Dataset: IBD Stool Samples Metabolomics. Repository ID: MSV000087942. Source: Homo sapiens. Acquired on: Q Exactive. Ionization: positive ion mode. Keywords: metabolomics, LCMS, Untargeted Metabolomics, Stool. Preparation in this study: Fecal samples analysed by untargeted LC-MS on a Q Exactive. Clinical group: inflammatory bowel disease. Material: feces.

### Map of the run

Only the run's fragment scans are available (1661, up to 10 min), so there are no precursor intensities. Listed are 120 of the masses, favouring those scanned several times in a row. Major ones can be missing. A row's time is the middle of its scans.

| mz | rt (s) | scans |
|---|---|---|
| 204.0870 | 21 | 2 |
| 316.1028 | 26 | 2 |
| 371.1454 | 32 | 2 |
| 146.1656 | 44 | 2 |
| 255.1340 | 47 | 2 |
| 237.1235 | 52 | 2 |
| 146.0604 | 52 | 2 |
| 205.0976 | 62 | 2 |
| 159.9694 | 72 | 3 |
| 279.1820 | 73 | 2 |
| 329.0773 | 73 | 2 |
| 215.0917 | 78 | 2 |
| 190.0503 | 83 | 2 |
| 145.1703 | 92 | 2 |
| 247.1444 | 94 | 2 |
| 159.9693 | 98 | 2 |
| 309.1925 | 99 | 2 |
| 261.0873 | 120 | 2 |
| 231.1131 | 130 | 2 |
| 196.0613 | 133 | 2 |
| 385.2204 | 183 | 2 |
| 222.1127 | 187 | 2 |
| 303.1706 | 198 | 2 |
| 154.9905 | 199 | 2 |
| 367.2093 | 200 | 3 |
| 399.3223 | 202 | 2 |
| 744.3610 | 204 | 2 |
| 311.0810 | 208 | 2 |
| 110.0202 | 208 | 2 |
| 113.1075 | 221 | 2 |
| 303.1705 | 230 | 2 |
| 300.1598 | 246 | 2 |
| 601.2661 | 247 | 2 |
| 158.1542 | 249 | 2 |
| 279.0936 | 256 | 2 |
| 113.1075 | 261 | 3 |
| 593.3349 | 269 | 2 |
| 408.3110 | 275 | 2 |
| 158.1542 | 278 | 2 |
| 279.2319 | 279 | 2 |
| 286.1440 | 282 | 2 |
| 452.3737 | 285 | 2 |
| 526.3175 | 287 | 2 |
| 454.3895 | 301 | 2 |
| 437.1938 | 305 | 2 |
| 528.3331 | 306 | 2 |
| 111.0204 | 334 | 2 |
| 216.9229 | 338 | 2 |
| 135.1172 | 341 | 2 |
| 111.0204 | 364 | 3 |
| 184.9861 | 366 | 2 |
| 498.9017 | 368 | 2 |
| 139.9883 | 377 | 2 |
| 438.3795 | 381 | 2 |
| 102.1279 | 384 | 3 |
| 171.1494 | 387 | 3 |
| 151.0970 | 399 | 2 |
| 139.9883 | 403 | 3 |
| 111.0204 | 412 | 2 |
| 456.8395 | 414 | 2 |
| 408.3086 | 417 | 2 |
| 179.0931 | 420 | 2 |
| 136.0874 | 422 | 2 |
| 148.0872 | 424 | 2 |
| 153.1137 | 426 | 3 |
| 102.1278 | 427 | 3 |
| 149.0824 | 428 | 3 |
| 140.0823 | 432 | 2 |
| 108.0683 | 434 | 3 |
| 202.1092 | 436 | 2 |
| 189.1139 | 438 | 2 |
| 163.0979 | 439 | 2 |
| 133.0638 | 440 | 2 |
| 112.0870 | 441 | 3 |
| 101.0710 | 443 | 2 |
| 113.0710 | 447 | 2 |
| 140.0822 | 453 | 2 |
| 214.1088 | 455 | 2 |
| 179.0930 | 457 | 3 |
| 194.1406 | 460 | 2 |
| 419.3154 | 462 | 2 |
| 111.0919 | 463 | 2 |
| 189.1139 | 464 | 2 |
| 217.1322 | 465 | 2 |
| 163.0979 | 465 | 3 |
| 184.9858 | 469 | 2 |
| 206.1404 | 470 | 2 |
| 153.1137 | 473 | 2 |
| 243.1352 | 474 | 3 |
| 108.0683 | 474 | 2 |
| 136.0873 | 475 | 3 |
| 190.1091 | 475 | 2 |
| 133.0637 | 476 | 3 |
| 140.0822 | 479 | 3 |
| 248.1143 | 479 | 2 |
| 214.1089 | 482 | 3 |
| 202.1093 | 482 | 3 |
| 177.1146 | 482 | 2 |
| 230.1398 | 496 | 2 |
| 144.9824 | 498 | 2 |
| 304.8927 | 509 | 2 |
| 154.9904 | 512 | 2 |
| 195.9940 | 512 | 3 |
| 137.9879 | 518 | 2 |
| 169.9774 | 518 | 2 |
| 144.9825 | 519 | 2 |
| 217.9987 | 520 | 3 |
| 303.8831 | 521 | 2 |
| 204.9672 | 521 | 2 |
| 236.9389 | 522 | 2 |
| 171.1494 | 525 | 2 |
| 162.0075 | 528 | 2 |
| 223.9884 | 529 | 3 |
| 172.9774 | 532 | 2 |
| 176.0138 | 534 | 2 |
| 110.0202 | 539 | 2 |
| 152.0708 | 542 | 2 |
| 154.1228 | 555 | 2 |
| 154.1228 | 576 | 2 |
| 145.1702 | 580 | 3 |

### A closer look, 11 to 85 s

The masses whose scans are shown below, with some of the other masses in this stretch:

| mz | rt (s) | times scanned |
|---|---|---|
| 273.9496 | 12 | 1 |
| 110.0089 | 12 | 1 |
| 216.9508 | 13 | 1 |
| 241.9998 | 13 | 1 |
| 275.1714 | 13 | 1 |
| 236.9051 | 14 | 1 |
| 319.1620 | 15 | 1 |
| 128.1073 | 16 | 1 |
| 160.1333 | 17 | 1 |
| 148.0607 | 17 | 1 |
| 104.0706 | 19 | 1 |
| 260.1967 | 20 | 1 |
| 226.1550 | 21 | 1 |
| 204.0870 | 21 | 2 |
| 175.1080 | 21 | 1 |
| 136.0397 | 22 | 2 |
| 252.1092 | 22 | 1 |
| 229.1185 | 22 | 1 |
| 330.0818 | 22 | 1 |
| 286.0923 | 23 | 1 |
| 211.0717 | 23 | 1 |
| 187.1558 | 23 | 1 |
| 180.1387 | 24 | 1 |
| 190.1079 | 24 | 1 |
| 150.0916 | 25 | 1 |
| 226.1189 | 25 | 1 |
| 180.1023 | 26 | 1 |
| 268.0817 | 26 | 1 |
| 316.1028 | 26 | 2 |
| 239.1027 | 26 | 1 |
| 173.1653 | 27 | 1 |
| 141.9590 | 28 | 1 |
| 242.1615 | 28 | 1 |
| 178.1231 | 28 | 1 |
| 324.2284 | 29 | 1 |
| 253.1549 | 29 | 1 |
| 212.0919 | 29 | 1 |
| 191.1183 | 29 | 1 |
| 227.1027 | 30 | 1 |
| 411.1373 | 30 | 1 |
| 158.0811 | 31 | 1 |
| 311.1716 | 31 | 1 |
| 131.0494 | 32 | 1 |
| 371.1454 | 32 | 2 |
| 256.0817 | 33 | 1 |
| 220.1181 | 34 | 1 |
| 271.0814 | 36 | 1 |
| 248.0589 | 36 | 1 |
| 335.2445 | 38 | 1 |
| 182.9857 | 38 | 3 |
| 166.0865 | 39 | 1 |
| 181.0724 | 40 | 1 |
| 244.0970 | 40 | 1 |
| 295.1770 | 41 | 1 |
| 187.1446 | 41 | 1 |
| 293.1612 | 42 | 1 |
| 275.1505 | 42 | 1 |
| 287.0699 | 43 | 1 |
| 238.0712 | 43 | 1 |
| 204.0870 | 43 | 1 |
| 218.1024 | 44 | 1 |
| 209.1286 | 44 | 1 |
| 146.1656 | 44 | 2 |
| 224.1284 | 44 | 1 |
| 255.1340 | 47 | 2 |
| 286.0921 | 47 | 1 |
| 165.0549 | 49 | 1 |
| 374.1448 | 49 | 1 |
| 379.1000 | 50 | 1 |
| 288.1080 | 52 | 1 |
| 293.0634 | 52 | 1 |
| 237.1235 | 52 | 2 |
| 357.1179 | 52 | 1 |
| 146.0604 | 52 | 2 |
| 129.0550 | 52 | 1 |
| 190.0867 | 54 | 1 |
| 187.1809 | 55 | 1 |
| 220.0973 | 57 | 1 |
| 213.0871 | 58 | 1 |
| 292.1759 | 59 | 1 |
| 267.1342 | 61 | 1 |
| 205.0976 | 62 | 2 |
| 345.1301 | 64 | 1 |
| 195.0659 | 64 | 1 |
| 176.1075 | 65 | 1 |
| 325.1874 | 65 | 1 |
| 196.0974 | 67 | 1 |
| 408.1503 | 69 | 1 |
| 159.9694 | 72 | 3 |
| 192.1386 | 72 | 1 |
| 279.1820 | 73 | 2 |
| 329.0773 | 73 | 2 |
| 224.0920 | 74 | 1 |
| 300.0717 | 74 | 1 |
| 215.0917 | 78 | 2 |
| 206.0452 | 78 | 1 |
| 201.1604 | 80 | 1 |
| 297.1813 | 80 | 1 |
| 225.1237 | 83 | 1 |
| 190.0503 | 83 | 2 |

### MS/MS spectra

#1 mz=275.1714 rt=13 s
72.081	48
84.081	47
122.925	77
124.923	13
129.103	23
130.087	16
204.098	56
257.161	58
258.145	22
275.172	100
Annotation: C11H23N4O4+; most likely C11H22N4O4 as [M+H]+. No structure assigned. (p = 0.92).
Structure candidates for C11H22N4O4 [M+H]+, most likely first:
- N=C(NCCCCN)NC(CCCC(=O)O)C(=O)O, p=0.24
- none of these, p=0.76
Peak assignments:
- 275.172 = C11H23N4O4+ precursor
- 258.145 = C11H20N3O4+
- 257.161 = C11H21N4O3+
- 204.098 = C7H14N3O4+
- 130.087 = C6H12NO2+
- 129.103 = C6H13N2O+
- 84.081 = C5H10N+
- 72.081 = C4H10N+

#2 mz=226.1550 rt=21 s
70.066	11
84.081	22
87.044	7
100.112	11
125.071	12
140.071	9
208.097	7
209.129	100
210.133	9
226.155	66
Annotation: C11H20N3O2+; most likely C11H19N3O2 as [M+H]+. No structure assigned. (p = 0.82).
Structure candidates for C11H19N3O2 [M+H]+, most likely first:
- NCCCCC1NC(=O)C2CCCN2C1=O, p=0.11
- 1-[(2R)-piperidine-2-carbonyl]pyrrolidine-2-carboxamide, NC(=O)C1CCCN1C(=O)C1CCCCN1, p=0.05
- none of these, p=0.84
Peak assignments:
- 226.155 = C11H20N3O2+ precursor
- 209.129 = C11H17N2O2+
- 140.071 = C7H10NO2+
- 125.071 = C6H9N2O+
- 100.112 = C6H14N+
- 87.044 = C4H7O2+
- 84.081 = C5H10N+
- 70.066 = C4H8N+

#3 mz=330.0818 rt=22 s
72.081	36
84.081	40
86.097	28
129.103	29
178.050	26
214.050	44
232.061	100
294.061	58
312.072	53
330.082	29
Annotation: Composition C13H16NO9+; not identified further. (p = 1.00).
Peak assignments:
- 330.082 = C13H16NO9+ precursor
- 312.072 = C13H14NO8+
- 294.061 = C13H12NO7+
- 232.061 = C12H10NO4+
- 214.050 = C12H8NO3+
- 178.050 = C9H8NO3+
- 86.097 = C5H12N+
- 84.081 = C5H10N+
- 72.081 = C4H10N+

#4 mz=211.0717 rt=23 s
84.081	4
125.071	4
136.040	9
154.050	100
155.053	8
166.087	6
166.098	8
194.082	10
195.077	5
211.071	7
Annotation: C9H11N2O4+; most likely C9H10N2O4 as [M+H]+. No structure assigned. (p = 0.96).
Structure candidates for C9H10N2O4 [M+H]+, most likely first:
- 3-[(2-aminoacetyl)amino]-4-hydroxybenzoic acid, NCC(=O)Nc1cc(C(=O)O)ccc1O, p=0.08
- 5-[(2-aminoacetyl)amino]-2-hydroxybenzoic acid, NCC(=O)Nc1ccc(O)c(C(=O)O)c1, p=0.03
- none of these, p=0.89
Peak assignments:
- 211.071 = C9H11N2O4+ precursor
- 154.050 = C7H8NO3+
- 136.040 = C7H6NO2+
- 125.071 = C6H9N2O+

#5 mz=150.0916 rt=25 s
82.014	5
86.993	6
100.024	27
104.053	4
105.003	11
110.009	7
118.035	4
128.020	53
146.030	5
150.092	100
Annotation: Tentative composition C9H12NO+. This ion alone may not settle the call.

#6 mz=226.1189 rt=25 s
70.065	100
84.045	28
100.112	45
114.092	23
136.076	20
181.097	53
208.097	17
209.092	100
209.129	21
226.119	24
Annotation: C10H16N3O3+; most likely C10H15N3O3 as [M+H]+. No structure assigned. (p = 0.85).
Peak assignments:
- 226.119 = C10H16N3O3+ precursor
- 209.092 = C10H13N2O3+
- 181.097 = C9H13N2O2+
- 136.076 = C8H10NO+
- 114.092 = C6H12NO+
- 100.112 = C6H14N+
- 84.045 = C4H6NO+
- 70.065 = C4H8N+

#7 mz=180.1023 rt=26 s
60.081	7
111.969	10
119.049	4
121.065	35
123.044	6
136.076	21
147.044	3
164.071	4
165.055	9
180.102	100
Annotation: C10H14NO2+; most likely C10H13NO2 as [M+H]+. No structure assigned. (p = 0.71).
Structure candidates for C10H13NO2 [M+H]+, most likely first:
- fusaric acid, CCCCc1ccc(C(=O)O)nc1, p=0.06
- CC(O)=C1CC(=O)C2=C1CCCN2, p=0.05
- none of these, p=0.89
Peak assignments:
- 180.102 = C10H14NO2+ precursor
- 164.071 = C9H10NO2+
- 136.076 = C8H10NO+
- 123.044 = C7H7O2+
- 121.065 = C8H9O+
- 119.049 = C8H7O+
- 60.081 = C3H10N+

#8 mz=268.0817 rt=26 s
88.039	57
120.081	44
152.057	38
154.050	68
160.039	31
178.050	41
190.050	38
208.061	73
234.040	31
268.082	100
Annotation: Composition C12H14NO6+; not identified further. (p = 1.00).
Peak assignments:
- 268.082 = C12H14NO6+ precursor
- 234.040 = C11H8NO5+
- 208.061 = C10H10NO4+
- 190.050 = C10H8NO3+
- 178.050 = C9H8NO3+
- 160.039 = C9H6NO2+
- 154.050 = C7H8NO3+
- 120.081 = C8H10N+
- 88.039 = C3H6NO2+

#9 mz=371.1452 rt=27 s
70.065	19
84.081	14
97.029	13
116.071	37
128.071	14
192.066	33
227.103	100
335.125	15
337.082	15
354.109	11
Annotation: Composition C16H23N2O8+; not identified further. (p = 1.00). Likely class: Carboxylic acids and derivatives.
Peak assignments:
- 335.125 = C16H19N2O6+
- 227.103 = C10H15N2O4+
- 192.066 = C10H10NO3+
- 128.071 = C6H10NO2+
- 116.071 = C5H10NO2+
- 97.029 = C5H5O2+
- 84.081 = C5H10N+
- 70.065 = C4H8N+

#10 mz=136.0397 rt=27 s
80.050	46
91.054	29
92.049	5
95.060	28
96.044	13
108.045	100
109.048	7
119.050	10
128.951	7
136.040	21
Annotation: Tentatively 5-Aminosalicylic acid, Nc1ccc(O)c(C(=O)O)c1 (C7H7NO3, [M+H-H2O]+). (p = 0.61). Likely class: Benzene and substituted derivatives.
Structure candidates for C7H7NO3 [M+H-H2O]+, most likely first:
- 5-Aminosalicylic acid, Nc1ccc(O)c(C(=O)O)c1, p=0.61
- 3-Hydroxyanthranilic acid, Nc1c(O)cccc1C(=O)O, p=0.06
- 3-aminosalicylic acid, Nc1cccc(C(=O)O)c1O, p=0.04
- none of these, p=0.29
Peak assignments:
- 136.040 = C7H6NO2+ precursor
- 108.045 = C6H6NO+
- 92.049 = C6H6N+
- 80.050 = C5H6N+

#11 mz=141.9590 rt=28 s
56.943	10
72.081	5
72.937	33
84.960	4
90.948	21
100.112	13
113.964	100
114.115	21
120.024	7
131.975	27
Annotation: Likely inorganic or metal-containing ion. (p = 0.80)

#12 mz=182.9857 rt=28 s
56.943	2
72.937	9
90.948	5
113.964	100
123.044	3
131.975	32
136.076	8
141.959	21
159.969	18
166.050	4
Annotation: Likely inorganic or metal-containing ion. (p = 0.80)

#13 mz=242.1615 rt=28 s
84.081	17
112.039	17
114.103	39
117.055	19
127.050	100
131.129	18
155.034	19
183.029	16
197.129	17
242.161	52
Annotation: Fragments with one fitting formula: 131.129 C5H15N4+, 127.050 C5H7N2O2+, 114.103 C5H12N3+, 84.081 C5H10N+. Commonly read as 84.081 (lysine or pipecolate immonium), though other structures fit. No confident formula. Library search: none.

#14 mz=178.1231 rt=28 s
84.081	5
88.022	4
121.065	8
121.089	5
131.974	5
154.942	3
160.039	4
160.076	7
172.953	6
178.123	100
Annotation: C11H16NO+; most likely C11H15NO as [M+H]+. No structure assigned.

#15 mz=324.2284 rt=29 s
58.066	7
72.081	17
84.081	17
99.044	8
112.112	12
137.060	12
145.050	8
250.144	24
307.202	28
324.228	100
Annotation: C17H30N3O3+; most likely C17H29N3O3 as [M+H]+. No structure assigned. (p = 0.96).
Structure candidates for C17H29N3O3 [M+H]+, most likely first:
- COc1cc(CCC(=O)NCCCCNCCCN)ccc1O (in silico), p=0.07
- COc1ccc(CCC(=O)NCCCCNCCCN)cc1O (in silico), p=0.04
- none of these, p=0.89
Peak assignments:
- 324.228 = C17H30N3O3+ precursor
- 307.202 = C17H27N2O3+
- 250.144 = C14H20NO3+
- 137.060 = C8H9O2+
- 112.112 = C7H14N+
- 99.044 = C5H7O2+
- 84.081 = C5H10N+
- 72.081 = C4H10N+
- 58.066 = C3H8N+

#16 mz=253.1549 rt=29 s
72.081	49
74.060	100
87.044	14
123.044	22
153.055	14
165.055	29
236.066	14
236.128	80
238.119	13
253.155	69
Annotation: Tentatively N-(4-aminobutyl)-3-(3,4-dihydroxyphenyl)propanimidic acid, NCCCCNC(=O)CCc1ccc(O)c(O)c1 (C13H20N2O3, [M+H]+). (p = 0.58). Likely class: Phenols.
Structure candidates for C13H20N2O3 [M+H]+, most likely first:
- N-(4-aminobutyl)-3-(3,4-dihydroxyphenyl)propanimidic acid, NCCCCNC(=O)CCc1ccc(O)c(O)c1, p=0.58
- none of these, p=0.42
Peak assignments:
- 253.155 = C13H21N2O3+ precursor
- 236.128 = C13H18NO3+
- 165.055 = C9H9O3+
- 153.055 = C8H9O3+
- 123.044 = C7H7O2+
- 87.044 = C4H7O2+
- 74.060 = C3H8NO+
- 72.081 = C4H10N+

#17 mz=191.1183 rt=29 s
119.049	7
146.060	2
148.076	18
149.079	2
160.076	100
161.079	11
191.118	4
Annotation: [M+H]+ of C11H14N2O, probably N-Methylserotonin, CNCCc1c[nH]c2ccc(O)cc12. (p = 0.76). Likely class: Indoles and derivatives.
Structure candidates for C11H14N2O [M+H]+, most likely first:
- N-Methylserotonin, CNCCc1c[nH]c2ccc(O)cc12, p=0.76
- none of these, p=0.24
Peak assignments:
- 191.118 = C11H15N2O+ precursor
- 160.076 = C10H10NO+
- 148.076 = C9H10NO+
- 119.049 = C8H7O+

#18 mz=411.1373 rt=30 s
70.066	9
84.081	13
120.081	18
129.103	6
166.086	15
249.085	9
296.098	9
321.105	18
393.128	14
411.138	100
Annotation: Precursor loses H2O to 393.128, C6H10O5 to 249.085. Fragments with one fitting formula: 129.103 C6H13N2O+, 120.081 C8H10N+, 84.081 C5H10N+, 70.066 C4H8N+. Commonly read as 120.081 (phenylalanine immonium), 84.081 (lysine or pipecolate immonium), 70.066 (proline immonium), though other structures fit. No confident formula. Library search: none.

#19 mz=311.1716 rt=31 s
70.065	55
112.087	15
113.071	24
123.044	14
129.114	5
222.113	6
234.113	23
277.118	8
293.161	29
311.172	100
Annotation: Composition C14H23N4O4+; not identified further. (p = 0.98).
Peak assignments:
- 311.172 = C14H23N4O4+ precursor
- 293.161 = C14H21N4O3+
- 234.113 = C13H16NO3+
- 222.113 = C12H16NO3+
- 129.114 = C5H13N4+
- 123.044 = C7H7O2+
- 113.071 = C5H9N2O+
- 112.087 = C5H10N3+
- 70.065 = C4H8N+

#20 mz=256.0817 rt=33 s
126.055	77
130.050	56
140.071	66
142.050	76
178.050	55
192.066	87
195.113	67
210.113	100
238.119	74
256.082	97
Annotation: C11H14NO6+; most likely C11H13NO6 as [M+H]+. No structure assigned. (p = 0.85).
Peak assignments:
- 256.082 = C11H14NO6+ precursor
- 192.066 = C10H10NO3+
- 178.050 = C9H8NO3+
- 142.050 = C6H8NO3+
- 140.071 = C7H10NO2+
- 130.050 = C5H8NO3+
- 126.055 = C6H8NO2+

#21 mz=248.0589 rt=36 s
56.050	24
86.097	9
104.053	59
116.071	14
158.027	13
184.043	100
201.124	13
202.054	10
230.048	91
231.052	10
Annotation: C9H14NO5S+; most likely C9H13NO5S as [M+H]+. No structure assigned. (p = 0.91). Likely class: Carboxylic acids and derivatives.
Structure candidates for C9H13NO5S [M+H]+, most likely first:
- CSCCC(NC(=O)C=CC(=O)O)C(=O)O, p=0.33
- C=C(C(=O)O)C(=O)NC(CCSC)C(=O)O (in silico), p=0.04
- none of these, p=0.63
Peak assignments:
- 230.048 = C9H12NO4S+
- 202.054 = C8H12NO3S+
- 184.043 = C8H10NO2S+
- 158.027 = C6H8NO2S+
- 116.071 = C5H10NO2+
- 104.053 = C4H10NS+
- 86.097 = C5H12N+
- 56.050 = C3H6N+

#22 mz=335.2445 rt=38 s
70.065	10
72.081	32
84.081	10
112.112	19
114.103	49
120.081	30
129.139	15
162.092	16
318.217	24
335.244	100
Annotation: C18H31N4O2+; most likely C18H30N4O2 as [M+H]+. No structure assigned. (p = 0.73).
Peak assignments:
- 335.244 = C18H31N4O2+ precursor
- 318.217 = C18H28N3O2+
- 162.092 = C10H12NO+
- 129.139 = C7H17N2+
- 120.081 = C8H10N+
- 114.103 = C5H12N3+
- 112.112 = C7H14N+
- 84.081 = C5H10N+
- 72.081 = C4H10N+
- 70.065 = C4H8N+

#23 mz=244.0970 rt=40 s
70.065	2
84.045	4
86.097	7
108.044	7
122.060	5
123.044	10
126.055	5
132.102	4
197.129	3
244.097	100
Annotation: C14H14NO3+; most likely C14H13NO3 as [M+H]+. No structure assigned. (p = 0.75).
Peak assignments:
- 244.097 = C14H14NO3+ precursor
- 126.055 = C6H8NO2+
- 123.044 = C7H7O2+
- 122.060 = C7H8NO+
- 108.044 = C6H6NO+
- 84.045 = C4H6NO+
- 70.065 = C4H8N+

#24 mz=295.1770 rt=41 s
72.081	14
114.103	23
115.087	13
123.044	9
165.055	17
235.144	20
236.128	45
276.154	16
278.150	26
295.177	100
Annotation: C14H23N4O3+; most likely C14H22N4O3 as [M+H]+. No structure assigned. (p = 0.84).
Structure candidates for C14H22N4O3 [M+H]+, most likely first:
- N=C(N)NCCCCNC(=O)CCc1cc(O)cc(O)c1 (in silico), p=0.17
- none of these, p=0.83
Peak assignments:
- 295.177 = C14H23N4O3+ precursor
- 278.150 = C14H20N3O3+
- 236.128 = C13H18NO3+
- 235.144 = C13H19N2O2+
- 165.055 = C9H9O3+
- 123.044 = C7H7O2+
- 115.087 = C5H11N2O+
- 114.103 = C5H12N3+
- 72.081 = C4H10N+

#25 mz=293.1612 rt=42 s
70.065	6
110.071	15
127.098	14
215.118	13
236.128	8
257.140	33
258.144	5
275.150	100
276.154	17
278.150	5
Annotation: Tentative composition C14H21N4O3+. This ion alone may not settle the call. (p = 0.89).
Peak assignments:
- 275.150 = C14H19N4O2+
- 257.140 = C14H17N4O+
- 236.128 = C13H18NO3+
- 215.118 = C13H15N2O+
- 127.098 = C5H11N4+
- 110.071 = C5H8N3+
- 70.065 = C4H8N+

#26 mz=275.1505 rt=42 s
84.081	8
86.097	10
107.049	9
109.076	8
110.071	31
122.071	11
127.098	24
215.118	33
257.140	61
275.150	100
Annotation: Composition C14H19N4O2+; not identified further. (p = 0.97).
Peak assignments:
- 275.150 = C14H19N4O2+ precursor
- 257.140 = C14H17N4O+
- 215.118 = C13H15N2O+
- 127.098 = C5H11N4+
- 122.071 = C6H8N3+
- 110.071 = C5H8N3+
- 109.076 = C6H9N2+
- 107.049 = C7H7O+
- 86.097 = C5H12N+
- 84.081 = C5H10N+

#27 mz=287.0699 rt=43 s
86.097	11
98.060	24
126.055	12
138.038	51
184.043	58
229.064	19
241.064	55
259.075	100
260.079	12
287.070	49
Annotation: C11H15N2O5S+; most likely C11H14N2O5S as [M+H]+. No structure assigned. (p = 0.73).
Peak assignments:
- 287.070 = C11H15N2O5S+ precursor
- 259.075 = C10H15N2O4S+
- 241.064 = C10H13N2O3S+
- 229.064 = C9H13N2O3S+
- 184.043 = C8H10NO2S+
- 138.038 = C7H8NS+
- 126.055 = C6H8NO2+
- 98.060 = C5H8NO+
- 86.097 = C5H12N+

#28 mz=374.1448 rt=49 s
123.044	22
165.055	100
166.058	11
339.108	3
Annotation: C16H24NO9+; most likely C16H20O9 as [M+NH4]+. No structure assigned. (p = 1.00).
Structure candidates for C16H20O9 [M+NH4]+, most likely first:
- O=C(CCc1ccc(O)c(O)c1)OC1CC(O)(C(=O)O)CC(O)C1O, p=0.10
- none of these, p=0.90
Peak assignments:
- 165.055 = C9H9O3+
- 123.044 = C7H7O2+

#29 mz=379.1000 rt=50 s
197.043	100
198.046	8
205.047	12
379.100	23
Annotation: Appears at about the same time as scan 28, and the two masses fit one molecule, C16H20O9, as [M+NH4]+ there and [M+Na]+ here. That would make the ion C16H20NaO9+.
Peak assignments:
- 379.100 = C16H20NaO9+ precursor
- 205.047 = C9H10NaO4+
- 197.043 = C7H10NaO5+

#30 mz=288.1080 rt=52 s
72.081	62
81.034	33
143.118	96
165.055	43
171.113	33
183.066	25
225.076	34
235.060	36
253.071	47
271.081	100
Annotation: Composition C12H18NO7+; not identified further. (p = 0.99).
Peak assignments:
- 271.081 = C12H15O7+
- 253.071 = C12H13O6+
- 235.060 = C12H11O5+
- 225.076 = C11H13O5+
- 183.066 = C9H11O4+
- 165.055 = C9H9O3+
- 81.034 = C5H5O+

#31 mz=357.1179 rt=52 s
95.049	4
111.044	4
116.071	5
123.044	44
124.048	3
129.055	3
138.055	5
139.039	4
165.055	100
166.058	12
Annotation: Elutes with scan 28, and together they fit one molecule, C16H20O9, as [M+NH4]+ there and [M+H]+ here. That would make the ion C16H21O9+.
Structure candidates for C16H20O9 [M+H]+, most likely first:
- O=C(CCc1ccc(O)c(O)c1)OC1CC(O)(C(=O)O)CC(O)C1O, p=0.10
- none of these, p=0.90
Peak assignments:
- 165.055 = C9H9O3+
- 123.044 = C7H7O2+
- 111.044 = C6H7O2+
- 95.049 = C6H7O+

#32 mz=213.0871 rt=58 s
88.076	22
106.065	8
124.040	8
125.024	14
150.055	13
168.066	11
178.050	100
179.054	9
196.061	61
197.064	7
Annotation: Composition C9H13N2O4+; not identified further. (p = 1.00).
Peak assignments:
- 196.061 = C9H10NO4+
- 178.050 = C9H8NO3+
- 168.066 = C8H10NO3+
- 150.055 = C8H8NO2+
- 125.024 = C6H5O3+
- 124.040 = C6H6NO2+
- 106.065 = C7H8N+
- 88.076 = C4H10NO+

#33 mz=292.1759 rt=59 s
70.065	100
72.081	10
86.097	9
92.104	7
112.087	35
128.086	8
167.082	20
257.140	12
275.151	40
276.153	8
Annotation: Tentative composition C13H26NO6+. (p = 0.61).
Peak assignments:
- 86.097 = C5H12N+
- 72.081 = C4H10N+
- 70.065 = C4H8N+

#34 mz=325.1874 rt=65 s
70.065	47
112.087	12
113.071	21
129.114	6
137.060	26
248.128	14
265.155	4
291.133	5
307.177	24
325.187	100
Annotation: Composition C15H25N4O4+; not identified further. (p = 0.98). Likely class: Phenols.
Structure candidates for C15H24N4O4 [M+H]+, most likely first:
- COc1cc(CCC(=O)NCCC(O)CNC(=N)N)ccc1O (in silico), p=0.13
- none of these, p=0.87
Peak assignments:
- 325.187 = C15H25N4O4+ precursor
- 307.177 = C15H23N4O3+
- 265.155 = C14H21N2O3+
- 248.128 = C14H18NO3+
- 137.060 = C8H9O2+
- 129.114 = C5H13N4+
- 113.071 = C5H9N2O+
- 112.087 = C5H10N3+
- 70.065 = C4H8N+

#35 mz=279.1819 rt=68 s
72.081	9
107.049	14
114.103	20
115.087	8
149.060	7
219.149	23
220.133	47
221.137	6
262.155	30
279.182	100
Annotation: C14H23N4O2+; most likely C14H22N4O2 as [M+H]+. No structure assigned. (p = 0.96).
Structure candidates for C14H22N4O2 [M+H]+, most likely first:
- N=C(N)NCCCCNC(=O)CCc1ccc(O)cc1 (in silico), p=0.22
- none of these, p=0.78
Peak assignments:
- 279.182 = C14H23N4O2+ precursor
- 262.155 = C14H20N3O2+
- 220.133 = C13H18NO2+
- 219.149 = C13H19N2O+
- 149.060 = C9H9O2+
- 115.087 = C5H11N2O+
- 114.103 = C5H12N3+
- 107.049 = C7H7O+
- 72.081 = C4H10N+

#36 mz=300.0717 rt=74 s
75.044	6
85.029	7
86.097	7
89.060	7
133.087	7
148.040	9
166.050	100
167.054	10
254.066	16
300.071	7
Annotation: C12H14NO8+; most likely C12H13NO8 as [M+H]+. No structure assigned. (p = 0.96).
Peak assignments:
- 300.071 = C12H14NO8+ precursor
- 254.066 = C11H12NO6+
- 166.050 = C8H8NO3+
- 148.040 = C8H6NO2+
- 89.060 = C4H9O2+
- 85.029 = C4H5O2+
- 75.044 = C3H7O2+

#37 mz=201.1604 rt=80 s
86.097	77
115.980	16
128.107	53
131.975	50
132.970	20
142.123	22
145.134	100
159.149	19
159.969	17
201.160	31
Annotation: C10H21N2O2+; most likely C10H20N2O2 as [M+H]+. No structure assigned. (p = 0.95). Likely class: Carboxylic acids and derivatives.
Structure candidates for C10H20N2O2 [M+H]+, most likely first:
- CCC(=O)NCCCCCNC(C)=O (in silico), p=0.15
- none of these, p=0.85
Peak assignments:
- 201.160 = C10H21N2O2+ precursor
- 159.149 = C8H19N2O+
- 145.134 = C7H17N2O+
- 142.123 = C8H16NO+
- 128.107 = C7H14NO+
- 86.097 = C5H12N+

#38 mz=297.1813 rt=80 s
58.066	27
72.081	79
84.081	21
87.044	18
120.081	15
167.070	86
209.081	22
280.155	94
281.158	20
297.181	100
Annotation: C15H25N2O4+; most likely C15H24N2O4 as [M+H]+. No structure assigned. (p = 0.94).
Structure candidates for C15H24N2O4 [M+H]+, most likely first:
- COc1cc(CCC(=O)NCCCCN)cc(OC)c1O (in silico), p=0.16
- none of these, p=0.84
Peak assignments:
- 297.181 = C15H25N2O4+ precursor
- 280.155 = C15H22NO4+
- 209.081 = C11H13O4+
- 167.070 = C9H11O3+
- 120.081 = C8H10N+
- 87.044 = C4H7O2+
- 84.081 = C5H10N+
- 72.081 = C4H10N+
- 58.066 = C3H8N+

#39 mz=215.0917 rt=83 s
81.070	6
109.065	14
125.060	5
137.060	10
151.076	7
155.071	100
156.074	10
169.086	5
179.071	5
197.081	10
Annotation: C10H15O5+; most likely C10H14O5 as [M+H]+. No structure assigned. (p = 0.96).
Peak assignments:
- 197.081 = C10H13O4+
- 179.071 = C10H11O3+
- 169.086 = C9H13O3+
- 155.071 = C8H11O3+
- 151.076 = C9H11O2+
- 137.060 = C8H9O2+
- 125.060 = C7H9O2+
- 109.065 = C7H9O+
- 81.070 = C6H9+

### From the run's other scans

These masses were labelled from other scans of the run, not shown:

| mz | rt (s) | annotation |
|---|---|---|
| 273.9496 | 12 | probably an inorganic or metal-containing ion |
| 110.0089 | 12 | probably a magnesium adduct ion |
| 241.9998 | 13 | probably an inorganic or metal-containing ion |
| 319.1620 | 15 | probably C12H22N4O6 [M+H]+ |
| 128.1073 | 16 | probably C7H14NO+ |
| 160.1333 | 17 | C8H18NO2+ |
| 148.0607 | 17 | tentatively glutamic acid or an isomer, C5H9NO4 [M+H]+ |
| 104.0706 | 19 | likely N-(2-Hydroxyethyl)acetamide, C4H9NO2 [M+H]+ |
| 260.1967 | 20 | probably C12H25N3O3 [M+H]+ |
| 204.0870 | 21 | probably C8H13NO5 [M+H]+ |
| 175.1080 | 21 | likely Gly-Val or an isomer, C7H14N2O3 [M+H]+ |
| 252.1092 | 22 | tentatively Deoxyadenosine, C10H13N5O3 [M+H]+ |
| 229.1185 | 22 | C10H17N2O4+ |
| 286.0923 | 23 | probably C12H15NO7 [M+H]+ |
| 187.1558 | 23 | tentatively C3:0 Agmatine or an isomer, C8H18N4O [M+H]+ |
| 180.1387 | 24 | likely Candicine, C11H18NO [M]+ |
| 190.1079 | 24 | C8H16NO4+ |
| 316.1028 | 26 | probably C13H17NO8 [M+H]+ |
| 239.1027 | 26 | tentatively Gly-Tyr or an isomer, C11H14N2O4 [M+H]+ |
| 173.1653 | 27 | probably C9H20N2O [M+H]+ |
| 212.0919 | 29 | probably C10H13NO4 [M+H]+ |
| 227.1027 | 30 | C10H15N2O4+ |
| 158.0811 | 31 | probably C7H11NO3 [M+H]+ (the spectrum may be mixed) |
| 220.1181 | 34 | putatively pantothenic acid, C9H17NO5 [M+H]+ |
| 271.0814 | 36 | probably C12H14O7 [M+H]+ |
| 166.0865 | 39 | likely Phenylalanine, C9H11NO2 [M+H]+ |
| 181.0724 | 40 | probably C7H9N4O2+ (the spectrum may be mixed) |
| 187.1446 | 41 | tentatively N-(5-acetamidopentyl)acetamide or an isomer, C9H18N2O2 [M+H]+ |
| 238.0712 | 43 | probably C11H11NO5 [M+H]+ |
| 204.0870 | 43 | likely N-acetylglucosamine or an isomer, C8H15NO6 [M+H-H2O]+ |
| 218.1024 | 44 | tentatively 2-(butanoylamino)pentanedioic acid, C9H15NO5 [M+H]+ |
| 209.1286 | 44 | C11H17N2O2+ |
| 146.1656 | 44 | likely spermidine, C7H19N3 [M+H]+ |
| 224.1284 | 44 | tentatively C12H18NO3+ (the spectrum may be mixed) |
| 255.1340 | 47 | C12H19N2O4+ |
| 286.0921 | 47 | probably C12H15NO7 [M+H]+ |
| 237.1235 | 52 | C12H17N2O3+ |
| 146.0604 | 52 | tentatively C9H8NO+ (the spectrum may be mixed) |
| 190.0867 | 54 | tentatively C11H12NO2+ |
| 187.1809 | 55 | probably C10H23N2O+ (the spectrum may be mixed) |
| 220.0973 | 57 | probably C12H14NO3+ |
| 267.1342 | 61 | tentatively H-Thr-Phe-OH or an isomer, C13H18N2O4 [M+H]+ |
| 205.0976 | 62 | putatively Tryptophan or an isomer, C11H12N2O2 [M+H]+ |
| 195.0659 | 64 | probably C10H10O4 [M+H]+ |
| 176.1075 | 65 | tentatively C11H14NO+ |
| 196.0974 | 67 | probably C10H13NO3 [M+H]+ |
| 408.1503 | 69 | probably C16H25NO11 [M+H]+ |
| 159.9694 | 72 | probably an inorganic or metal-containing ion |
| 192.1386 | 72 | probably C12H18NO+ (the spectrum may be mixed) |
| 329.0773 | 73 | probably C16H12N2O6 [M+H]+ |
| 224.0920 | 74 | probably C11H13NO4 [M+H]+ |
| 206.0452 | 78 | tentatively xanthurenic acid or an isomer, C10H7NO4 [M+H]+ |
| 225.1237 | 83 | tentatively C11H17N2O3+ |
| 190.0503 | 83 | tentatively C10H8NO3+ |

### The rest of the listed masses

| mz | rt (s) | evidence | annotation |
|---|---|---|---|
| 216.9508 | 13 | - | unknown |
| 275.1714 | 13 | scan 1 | probably C11H22N4O4 [M+H]+ |
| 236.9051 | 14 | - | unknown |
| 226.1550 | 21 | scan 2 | probably C11H19N3O2 [M+H]+ |
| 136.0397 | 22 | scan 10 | tentatively 5-Aminosalicylic acid, C7H7NO3 [M+H-H2O]+ |
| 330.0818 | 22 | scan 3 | C13H16NO9+ |
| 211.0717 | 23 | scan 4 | probably C9H10N2O4 [M+H]+ |
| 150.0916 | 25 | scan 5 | tentatively C9H12NO+ |
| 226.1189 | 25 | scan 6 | probably C10H15N3O3 [M+H]+ |
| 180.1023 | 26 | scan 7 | probably C10H13NO2 [M+H]+ |
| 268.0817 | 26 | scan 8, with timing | probably [M+H-H2O]+ of the molecule that gives 286.0923 (C12H15NO7) |
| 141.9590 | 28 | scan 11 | probably an inorganic or metal-containing ion |
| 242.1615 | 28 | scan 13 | unknown |
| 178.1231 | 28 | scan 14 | probably C11H15NO [M+H]+ |
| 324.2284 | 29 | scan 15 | probably C17H29N3O3 [M+H]+ |
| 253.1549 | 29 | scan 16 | tentatively N-(4-aminobutyl)-3-(3,4-dihydroxyphenyl)propanimidic acid, C13H20N2O3 [M+H]+ |
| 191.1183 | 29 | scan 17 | likely N-Methylserotonin, C11H14N2O [M+H]+ |
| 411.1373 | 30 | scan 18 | unknown |
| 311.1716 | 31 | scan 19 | C14H23N4O4+ |
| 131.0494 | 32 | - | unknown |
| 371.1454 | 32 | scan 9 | C16H23N2O8+ |
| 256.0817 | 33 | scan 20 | probably C11H13NO6 [M+H]+ |
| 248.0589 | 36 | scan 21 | probably C9H13NO5S [M+H]+ |
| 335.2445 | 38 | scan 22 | probably C18H30N4O2 [M+H]+ |
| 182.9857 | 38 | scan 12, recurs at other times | probably an inorganic or metal-containing ion (perhaps background, or a peak's tail) |
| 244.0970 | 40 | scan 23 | probably C14H13NO3 [M+H]+ |
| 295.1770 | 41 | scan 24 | probably C14H22N4O3 [M+H]+ |
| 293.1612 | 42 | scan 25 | tentatively C14H21N4O3+ |
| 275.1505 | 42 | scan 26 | C14H19N4O2+ |
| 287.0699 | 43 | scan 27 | probably C11H14N2O5S [M+H]+ |
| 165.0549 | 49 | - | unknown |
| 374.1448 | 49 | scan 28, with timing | probably [M+NH4]+ of the molecule that gives 357.1179 (C16H20O9) |
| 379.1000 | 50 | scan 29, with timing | probably [M+Na]+ of the molecule that gives 357.1179 (C16H20O9) |
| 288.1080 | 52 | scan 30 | C12H18NO7+ |
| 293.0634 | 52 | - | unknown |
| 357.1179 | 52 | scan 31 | probably C16H20O9 [M+H]+ |
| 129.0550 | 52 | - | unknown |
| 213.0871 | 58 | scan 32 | C9H13N2O4+ |
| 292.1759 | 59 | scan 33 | tentatively C13H26NO6+ |
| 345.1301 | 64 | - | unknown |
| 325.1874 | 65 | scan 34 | C15H25N4O4+ |
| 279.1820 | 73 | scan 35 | probably C14H22N4O2 [M+H]+ |
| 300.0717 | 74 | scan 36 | probably C12H13NO8 [M+H]+ |
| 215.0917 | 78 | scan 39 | probably C10H14O5 [M+H]+ |
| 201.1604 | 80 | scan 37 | probably C10H20N2O2 [M+H]+ |
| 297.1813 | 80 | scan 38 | probably C15H24N2O4 [M+H]+ |

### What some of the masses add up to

- At 23 s, 2 masses probably come from one molecule, C12H15NO7: 286.0923 [M+H]+ and 268.0817 [M+H-H2O]+.
- At 52 s, 3 masses probably come from one molecule, C16H20O9: 357.1179 [M+H]+, 379.1000 [M+Na]+ and 374.1448 [M+NH4]+.